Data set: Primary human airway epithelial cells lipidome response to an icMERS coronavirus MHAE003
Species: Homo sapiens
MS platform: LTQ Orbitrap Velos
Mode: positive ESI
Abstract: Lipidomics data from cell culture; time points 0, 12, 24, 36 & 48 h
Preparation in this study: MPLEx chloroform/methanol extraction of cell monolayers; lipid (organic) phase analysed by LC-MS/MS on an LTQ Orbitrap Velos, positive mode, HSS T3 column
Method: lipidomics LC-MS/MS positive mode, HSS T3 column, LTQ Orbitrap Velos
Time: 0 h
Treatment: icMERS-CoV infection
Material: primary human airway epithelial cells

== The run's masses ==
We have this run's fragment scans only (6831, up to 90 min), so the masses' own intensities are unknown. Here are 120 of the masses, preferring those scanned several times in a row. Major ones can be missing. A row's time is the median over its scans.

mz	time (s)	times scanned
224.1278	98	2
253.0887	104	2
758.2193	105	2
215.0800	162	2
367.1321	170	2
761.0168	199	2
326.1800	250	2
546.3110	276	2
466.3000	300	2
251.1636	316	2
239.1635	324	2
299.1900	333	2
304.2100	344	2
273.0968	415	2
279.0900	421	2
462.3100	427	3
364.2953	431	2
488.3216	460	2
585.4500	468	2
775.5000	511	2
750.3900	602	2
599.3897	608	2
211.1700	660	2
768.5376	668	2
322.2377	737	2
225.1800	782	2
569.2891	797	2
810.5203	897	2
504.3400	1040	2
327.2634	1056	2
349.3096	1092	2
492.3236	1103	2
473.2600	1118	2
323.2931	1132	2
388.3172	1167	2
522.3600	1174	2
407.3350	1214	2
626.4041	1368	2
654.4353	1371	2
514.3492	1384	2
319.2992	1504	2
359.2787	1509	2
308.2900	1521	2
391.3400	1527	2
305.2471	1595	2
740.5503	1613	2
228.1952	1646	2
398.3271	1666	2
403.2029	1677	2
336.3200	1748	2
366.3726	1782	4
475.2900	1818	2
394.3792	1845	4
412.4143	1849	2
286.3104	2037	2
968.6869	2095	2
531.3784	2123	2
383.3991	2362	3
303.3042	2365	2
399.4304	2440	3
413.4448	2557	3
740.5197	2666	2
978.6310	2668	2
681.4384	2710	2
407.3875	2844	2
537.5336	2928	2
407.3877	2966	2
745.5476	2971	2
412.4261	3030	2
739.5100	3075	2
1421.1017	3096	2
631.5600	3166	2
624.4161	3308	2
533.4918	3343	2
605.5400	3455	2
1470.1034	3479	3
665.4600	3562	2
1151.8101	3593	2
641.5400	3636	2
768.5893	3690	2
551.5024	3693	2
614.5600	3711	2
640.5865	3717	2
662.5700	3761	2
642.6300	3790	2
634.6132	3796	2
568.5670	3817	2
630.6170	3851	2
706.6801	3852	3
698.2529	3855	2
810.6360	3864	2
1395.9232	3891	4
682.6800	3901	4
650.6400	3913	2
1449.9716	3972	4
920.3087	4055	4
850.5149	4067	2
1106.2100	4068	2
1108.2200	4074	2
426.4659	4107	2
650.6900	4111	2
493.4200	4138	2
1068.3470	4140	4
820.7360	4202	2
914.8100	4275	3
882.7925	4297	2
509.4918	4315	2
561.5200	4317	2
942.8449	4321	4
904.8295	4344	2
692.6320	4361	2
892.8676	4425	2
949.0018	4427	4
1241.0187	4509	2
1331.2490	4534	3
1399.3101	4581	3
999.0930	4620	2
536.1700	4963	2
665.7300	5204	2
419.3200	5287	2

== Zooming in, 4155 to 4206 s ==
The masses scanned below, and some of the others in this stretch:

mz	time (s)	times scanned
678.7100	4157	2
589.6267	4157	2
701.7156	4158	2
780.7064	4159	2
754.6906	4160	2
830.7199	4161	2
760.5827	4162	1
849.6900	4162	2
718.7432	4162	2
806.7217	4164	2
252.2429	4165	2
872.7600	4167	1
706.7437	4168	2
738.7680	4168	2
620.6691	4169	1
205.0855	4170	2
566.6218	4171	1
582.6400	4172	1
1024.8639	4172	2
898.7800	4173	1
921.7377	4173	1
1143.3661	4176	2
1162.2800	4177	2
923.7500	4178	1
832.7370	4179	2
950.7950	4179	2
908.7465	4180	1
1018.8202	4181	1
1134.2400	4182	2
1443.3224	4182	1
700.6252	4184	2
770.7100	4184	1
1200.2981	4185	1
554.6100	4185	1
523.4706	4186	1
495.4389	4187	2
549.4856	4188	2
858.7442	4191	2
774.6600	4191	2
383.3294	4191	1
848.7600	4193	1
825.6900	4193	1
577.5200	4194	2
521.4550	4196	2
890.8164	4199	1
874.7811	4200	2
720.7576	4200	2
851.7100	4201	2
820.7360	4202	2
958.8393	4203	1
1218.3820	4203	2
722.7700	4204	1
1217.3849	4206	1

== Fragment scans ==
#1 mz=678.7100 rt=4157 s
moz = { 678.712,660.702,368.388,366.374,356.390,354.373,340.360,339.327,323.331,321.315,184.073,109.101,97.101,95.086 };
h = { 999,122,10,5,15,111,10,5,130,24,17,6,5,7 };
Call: Ion formula C45H92NO2+; adduct and structure open.
Peak formulas, by exact mass: 678.712 C45H92NO2+ precursor; 660.702 C45H90NO+ (H2O lost); 368.388 C24H50NO+; 366.374 C24H48NO+; 356.390 C23H50NO+; 354.373 C23H48NO+; 323.331 C22H43O+; 321.315 C22H41O+; 109.101 C8H13+; 97.101 C7H13+; 95.086 C7H11+

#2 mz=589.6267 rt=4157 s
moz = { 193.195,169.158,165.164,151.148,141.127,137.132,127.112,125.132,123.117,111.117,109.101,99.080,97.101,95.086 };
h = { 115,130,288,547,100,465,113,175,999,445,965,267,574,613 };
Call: Tentative formulas, best first: C41H81O+, score 0.90. The first would be C41H80O as [M+H]+. Under C41H81O+: assigned ions: 193.195 C14H25+, 169.158 C11H21O+, 165.164 C12H21+, 151.148 C11H19+, 141.127 C9H17O+, 137.132 C10H17+, 127.112 C8H15O+, 125.132 C9H17+, 123.117 C9H15+, 111.117 C8H15+, 109.101 C8H13+, 99.080 C6H11O+, 97.101 C7H13+, 95.086 C7H11+.

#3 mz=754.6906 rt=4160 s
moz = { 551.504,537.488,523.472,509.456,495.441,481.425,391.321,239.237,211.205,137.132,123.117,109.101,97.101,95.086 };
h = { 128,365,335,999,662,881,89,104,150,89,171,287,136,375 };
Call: [M+NH4]+ of TG 43:0, C46H88O6 (rule-based lipid annotation).
Peak formulas, by exact mass: 551.504 C35H67O4+; 537.488 C34H65O4+; 523.472 C33H63O4+; 509.456 C32H61O4+; 495.441 C31H59O4+; 481.425 C30H57O4+; 391.321 C25H43O3+; 239.237 C16H31O+; 211.205 C14H27O+; 137.132 C10H17+; 123.117 C9H15+; 109.101 C8H13+; 97.101 C7H13+; 95.086 C7H11+

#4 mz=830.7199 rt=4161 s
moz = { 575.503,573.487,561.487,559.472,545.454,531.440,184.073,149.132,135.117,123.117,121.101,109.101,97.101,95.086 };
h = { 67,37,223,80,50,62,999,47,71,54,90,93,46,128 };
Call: Low-mass fragments fit 135.117 C10H15+, 123.117 C9H15+, 121.101 C9H13+, 109.101 C8H13+, 95.086 C7H11+.

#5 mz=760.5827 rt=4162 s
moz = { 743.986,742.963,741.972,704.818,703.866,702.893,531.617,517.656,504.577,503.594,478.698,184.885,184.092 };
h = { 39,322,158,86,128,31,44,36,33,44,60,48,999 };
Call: Ion formula probably C42H83NO8P+. This scan alone may not settle the call. Some main peaks are unassigned, so the spectrum may be mixed.

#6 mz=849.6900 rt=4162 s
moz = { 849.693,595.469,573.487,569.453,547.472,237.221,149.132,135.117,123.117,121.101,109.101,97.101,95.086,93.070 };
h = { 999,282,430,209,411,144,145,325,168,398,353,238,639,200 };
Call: Ion formula probably C53H94NaO6+.
Peak formulas, by exact mass: 849.693 C53H94NaO6+ precursor; 595.469 C37H64NaO4+; 569.453 C35H62NaO4+; 237.221 C16H29O+; 149.132 C11H17+; 135.117 C10H15+; 123.117 C9H15+; 121.101 C9H13+; 109.101 C8H13+; 97.101 C7H13+; 95.086 C7H11+; 93.070 C7H9+

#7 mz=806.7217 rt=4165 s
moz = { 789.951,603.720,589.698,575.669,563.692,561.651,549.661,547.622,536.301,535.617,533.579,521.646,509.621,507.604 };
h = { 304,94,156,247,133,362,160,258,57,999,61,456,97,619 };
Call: Ion formula probably C50H96NO6+.

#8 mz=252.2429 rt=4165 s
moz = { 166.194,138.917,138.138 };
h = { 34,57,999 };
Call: Ion formula C15H30N3+; adduct and structure open. This scan alone may not settle the call. Some main peaks are unassigned, so the spectrum may be mixed.

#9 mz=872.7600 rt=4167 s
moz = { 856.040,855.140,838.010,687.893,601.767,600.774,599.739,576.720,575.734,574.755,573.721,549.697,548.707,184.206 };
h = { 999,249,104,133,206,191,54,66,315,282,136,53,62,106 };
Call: Ion formula probably C55H100NO6+. The selected precursor is its M+2 isotope peak.

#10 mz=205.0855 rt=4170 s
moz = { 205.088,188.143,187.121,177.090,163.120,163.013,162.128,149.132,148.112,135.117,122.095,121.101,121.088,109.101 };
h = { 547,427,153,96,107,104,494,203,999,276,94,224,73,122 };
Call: Ion formula probably C12H13O3+. This spectrum alone may not be enough to confirm it.

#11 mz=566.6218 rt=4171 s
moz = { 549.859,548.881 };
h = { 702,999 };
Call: Reads as inorganic or metal-containing ion. This scan alone may not settle the call.

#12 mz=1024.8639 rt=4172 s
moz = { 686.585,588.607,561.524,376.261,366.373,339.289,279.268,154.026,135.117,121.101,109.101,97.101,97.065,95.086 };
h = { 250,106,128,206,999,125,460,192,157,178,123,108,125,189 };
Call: Low-mass fragments fit 135.117 C10H15+, 121.101 C9H13+, 109.101 C8H13+, 97.101 C7H13+, 97.065 C6H9O+, 95.086 C7H11+.

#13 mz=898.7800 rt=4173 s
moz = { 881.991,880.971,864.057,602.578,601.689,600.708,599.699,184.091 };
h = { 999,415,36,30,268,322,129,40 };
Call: Ion formula C57H104NO6+; adduct and structure open. This scan alone may not settle the call. Some main peaks are unassigned, so the spectrum may be mixed.

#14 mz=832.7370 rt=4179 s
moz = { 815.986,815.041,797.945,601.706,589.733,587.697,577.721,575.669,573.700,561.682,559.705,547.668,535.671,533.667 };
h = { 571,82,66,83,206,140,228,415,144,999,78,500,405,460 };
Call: Ion formula probably C52H98NO6+.

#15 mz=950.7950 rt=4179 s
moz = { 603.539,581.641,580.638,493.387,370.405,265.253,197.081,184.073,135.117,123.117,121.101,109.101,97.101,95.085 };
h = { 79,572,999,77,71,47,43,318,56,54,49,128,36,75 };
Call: Low-mass fragments fit 135.117 C10H15+, 123.117 C9H15+, 109.101 C8H13+, 95.085 C7H11+.

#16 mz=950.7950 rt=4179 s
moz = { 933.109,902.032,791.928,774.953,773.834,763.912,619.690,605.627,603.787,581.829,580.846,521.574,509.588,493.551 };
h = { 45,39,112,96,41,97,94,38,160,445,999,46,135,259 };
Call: Ion formula probably C57H108NO9+. This scan alone may not settle the call. Some main peaks are unassigned, so the spectrum may be mixed.

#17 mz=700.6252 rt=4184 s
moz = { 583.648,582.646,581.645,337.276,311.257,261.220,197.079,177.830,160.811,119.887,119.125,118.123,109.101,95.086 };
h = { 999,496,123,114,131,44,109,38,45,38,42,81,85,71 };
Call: Low-mass fragments fit 118.123 C6H16NO+, 109.101 C8H13+, 95.086 C7H11+.

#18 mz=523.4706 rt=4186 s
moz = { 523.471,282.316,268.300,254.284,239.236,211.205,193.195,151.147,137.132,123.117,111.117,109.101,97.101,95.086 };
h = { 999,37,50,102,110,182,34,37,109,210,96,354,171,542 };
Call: Ion formula probably C33H63O4+.
Peak formulas, by exact mass: 523.471 C33H63O4+ precursor; 239.236 C16H31O+; 211.205 C14H27O+; 193.195 C14H25+; 151.147 C11H19+; 137.132 C10H17+; 123.117 C9H15+; 111.117 C8H15+; 109.101 C8H13+; 97.101 C7H13+; 95.086 C7H11+

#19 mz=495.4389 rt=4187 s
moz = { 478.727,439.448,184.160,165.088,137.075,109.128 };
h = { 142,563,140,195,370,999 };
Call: Ion formula C31H59O4+; adduct and structure open. This scan alone may not settle the call.

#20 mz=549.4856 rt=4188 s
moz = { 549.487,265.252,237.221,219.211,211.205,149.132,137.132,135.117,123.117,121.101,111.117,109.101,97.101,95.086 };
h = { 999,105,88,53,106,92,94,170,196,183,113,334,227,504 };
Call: Ion formula C35H65O4+; adduct and structure open. Class: Glycerolipids.
Peak formulas, by exact mass: 549.487 C35H65O4+ precursor; 265.252 C18H33O+; 237.221 C16H29O+; 219.211 C16H27+; 211.205 C14H27O+; 149.132 C11H17+; 137.132 C10H17+; 135.117 C10H15+; 123.117 C9H15+; 121.101 C9H13+; 111.117 C8H15+; 109.101 C8H13+; 97.101 C7H13+; 95.086 C7H11+

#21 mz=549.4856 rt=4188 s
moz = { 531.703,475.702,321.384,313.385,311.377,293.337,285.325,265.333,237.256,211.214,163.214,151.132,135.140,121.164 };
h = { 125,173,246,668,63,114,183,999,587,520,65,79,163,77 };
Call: Ion formula C35H65O4+; adduct and structure open. This scan alone may not settle the call.

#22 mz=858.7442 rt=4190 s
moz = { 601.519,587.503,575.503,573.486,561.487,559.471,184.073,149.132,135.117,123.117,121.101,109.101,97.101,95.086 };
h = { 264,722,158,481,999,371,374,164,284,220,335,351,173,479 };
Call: Low-mass fragments fit 149.132 C11H17+, 135.117 C10H15+, 123.117 C9H15+, 121.101 C9H13+, 109.101 C8H13+, 97.101 C7H13+, 95.086 C7H11+.

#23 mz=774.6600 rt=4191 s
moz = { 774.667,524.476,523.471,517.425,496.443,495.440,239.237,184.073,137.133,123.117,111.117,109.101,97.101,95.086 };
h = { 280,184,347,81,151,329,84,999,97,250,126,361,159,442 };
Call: Low-mass fragments fit 137.133 C10H17+, 123.117 C9H15+, 111.117 C8H15+, 109.101 C8H13+, 97.101 C7H13+, 95.086 C7H11+.

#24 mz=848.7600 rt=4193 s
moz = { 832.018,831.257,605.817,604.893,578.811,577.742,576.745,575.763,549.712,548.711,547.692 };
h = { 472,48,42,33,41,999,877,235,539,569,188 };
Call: Ion formula probably C53H100NO6+. The selected precursor is its M+2 isotope peak.

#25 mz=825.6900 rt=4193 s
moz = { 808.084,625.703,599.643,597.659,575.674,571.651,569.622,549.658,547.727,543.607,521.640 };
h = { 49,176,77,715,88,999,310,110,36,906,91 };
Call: Ion formula C51H94NaO6+; adduct and structure open. This scan alone may not settle the call.

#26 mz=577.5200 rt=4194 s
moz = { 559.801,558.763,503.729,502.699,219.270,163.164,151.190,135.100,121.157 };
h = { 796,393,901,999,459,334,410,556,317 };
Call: Ion formula C37H69O4+; adduct and structure open. This scan alone may not settle the call.

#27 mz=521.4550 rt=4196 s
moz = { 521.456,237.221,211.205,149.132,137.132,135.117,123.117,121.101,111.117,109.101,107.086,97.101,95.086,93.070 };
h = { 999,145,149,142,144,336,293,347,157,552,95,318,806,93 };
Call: Ion formula C33H61O4+; adduct and structure open.
Peak formulas, by exact mass: 521.456 C33H61O4+ precursor; 237.221 C16H29O+; 211.205 C14H27O+; 149.132 C11H17+; 137.132 C10H17+; 135.117 C10H15+; 123.117 C9H15+; 121.101 C9H13+; 111.117 C8H15+; 109.101 C8H13+; 107.086 C8H11+; 97.101 C7H13+; 95.086 C7H11+; 93.070 C7H9+

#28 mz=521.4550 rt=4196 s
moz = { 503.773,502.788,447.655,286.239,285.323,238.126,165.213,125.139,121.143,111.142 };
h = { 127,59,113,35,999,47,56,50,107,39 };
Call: Ion formula C33H61O4+; adduct and structure open. This scan alone may not settle the call.

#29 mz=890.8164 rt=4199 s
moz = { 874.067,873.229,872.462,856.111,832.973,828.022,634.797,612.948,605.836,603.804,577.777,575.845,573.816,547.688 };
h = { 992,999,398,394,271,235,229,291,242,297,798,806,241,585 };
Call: Ion formula probably C56H108NO6+. This scan alone may not settle the call.

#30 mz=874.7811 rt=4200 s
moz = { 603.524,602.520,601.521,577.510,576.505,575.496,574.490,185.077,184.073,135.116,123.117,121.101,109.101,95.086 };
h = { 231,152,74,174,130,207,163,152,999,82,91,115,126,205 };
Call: Low-mass fragments fit 135.116 C10H15+, 123.117 C9H15+, 121.101 C9H13+, 109.101 C8H13+, 95.086 C7H11+.

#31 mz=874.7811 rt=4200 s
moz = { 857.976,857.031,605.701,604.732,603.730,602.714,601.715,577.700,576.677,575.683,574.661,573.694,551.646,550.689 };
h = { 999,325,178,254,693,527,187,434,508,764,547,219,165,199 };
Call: Ion formula probably C55H104NO6+. This scan alone may not settle the call.

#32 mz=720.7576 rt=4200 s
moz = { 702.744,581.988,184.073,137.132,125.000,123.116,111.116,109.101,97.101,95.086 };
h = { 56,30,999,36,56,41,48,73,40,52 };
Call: Low-mass fragments fit 109.101 C8H13+, 95.086 C7H11+.

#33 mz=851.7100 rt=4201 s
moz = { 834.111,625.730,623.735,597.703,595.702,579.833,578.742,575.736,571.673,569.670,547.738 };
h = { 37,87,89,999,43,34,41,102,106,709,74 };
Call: Ion formula C53H96NaO6+; adduct and structure open. This scan alone may not settle the call.

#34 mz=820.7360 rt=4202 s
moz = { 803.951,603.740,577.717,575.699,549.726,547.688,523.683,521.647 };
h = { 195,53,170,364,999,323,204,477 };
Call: Ion formula C51H98NO6+; adduct and structure open. This scan alone may not settle the call.

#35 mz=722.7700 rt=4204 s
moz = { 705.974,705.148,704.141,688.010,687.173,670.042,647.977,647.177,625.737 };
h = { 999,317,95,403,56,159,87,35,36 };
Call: Ion formula probably C48H100NO2+. This scan alone may not settle the call. Some main peaks are unassigned, so the spectrum may be mixed.

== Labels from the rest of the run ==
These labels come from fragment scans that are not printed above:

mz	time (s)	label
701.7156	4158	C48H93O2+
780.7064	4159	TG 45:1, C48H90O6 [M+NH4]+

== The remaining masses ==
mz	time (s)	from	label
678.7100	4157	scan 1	C45H92NO2+
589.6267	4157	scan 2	no label
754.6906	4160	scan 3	TG 43:0, C46H88O6 [M+NH4]+
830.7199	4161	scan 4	no label
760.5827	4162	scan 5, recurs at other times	tentatively C42H83NO8P+ (the spectrum may be mixed) (perhaps background, or a peak's tail)
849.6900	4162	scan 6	tentatively C53H94NaO6+
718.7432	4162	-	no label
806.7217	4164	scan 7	tentatively C50H96NO6+
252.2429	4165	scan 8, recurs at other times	probably C15H30N3+ (the spectrum may be mixed) (perhaps background, or a peak's tail)
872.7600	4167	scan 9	perhaps an isotope peak of C55H100NO6+
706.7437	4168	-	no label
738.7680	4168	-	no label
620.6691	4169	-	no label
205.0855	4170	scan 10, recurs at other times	tentatively C12H13O3+ (perhaps background, or a peak's tail)
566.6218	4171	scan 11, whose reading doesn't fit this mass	no label
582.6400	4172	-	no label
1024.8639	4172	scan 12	no label
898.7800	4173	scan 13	probably C57H104NO6+ (the spectrum may be mixed)
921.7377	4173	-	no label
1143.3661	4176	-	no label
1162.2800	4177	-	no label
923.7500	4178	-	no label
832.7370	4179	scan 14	tentatively C52H98NO6+
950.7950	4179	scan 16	tentatively C57H108NO9+ (the spectrum may be mixed)
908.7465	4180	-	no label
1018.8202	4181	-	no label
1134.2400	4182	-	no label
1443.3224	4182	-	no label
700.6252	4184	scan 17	no label
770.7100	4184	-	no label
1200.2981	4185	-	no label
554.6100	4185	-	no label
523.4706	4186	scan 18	tentatively C33H63O4+
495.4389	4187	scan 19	probably C31H59O4+
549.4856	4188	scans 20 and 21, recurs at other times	C35H65O4+ (perhaps background, or a peak's tail)
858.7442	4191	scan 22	no label
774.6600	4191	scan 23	no label
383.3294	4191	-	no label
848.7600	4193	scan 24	perhaps an isotope peak of C53H100NO6+
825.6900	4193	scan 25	probably C51H94NaO6+
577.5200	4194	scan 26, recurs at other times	probably C37H69O4+ (perhaps background, or a peak's tail)
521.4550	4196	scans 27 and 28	C33H61O4+
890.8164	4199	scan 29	tentatively C56H108NO6+
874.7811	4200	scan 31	tentatively C55H104NO6+
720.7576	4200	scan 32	no label
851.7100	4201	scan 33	probably C53H96NaO6+
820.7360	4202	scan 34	probably C51H98NO6+
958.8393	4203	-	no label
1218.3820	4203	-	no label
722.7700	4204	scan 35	tentatively C48H100NO2+ (the spectrum may be mixed)
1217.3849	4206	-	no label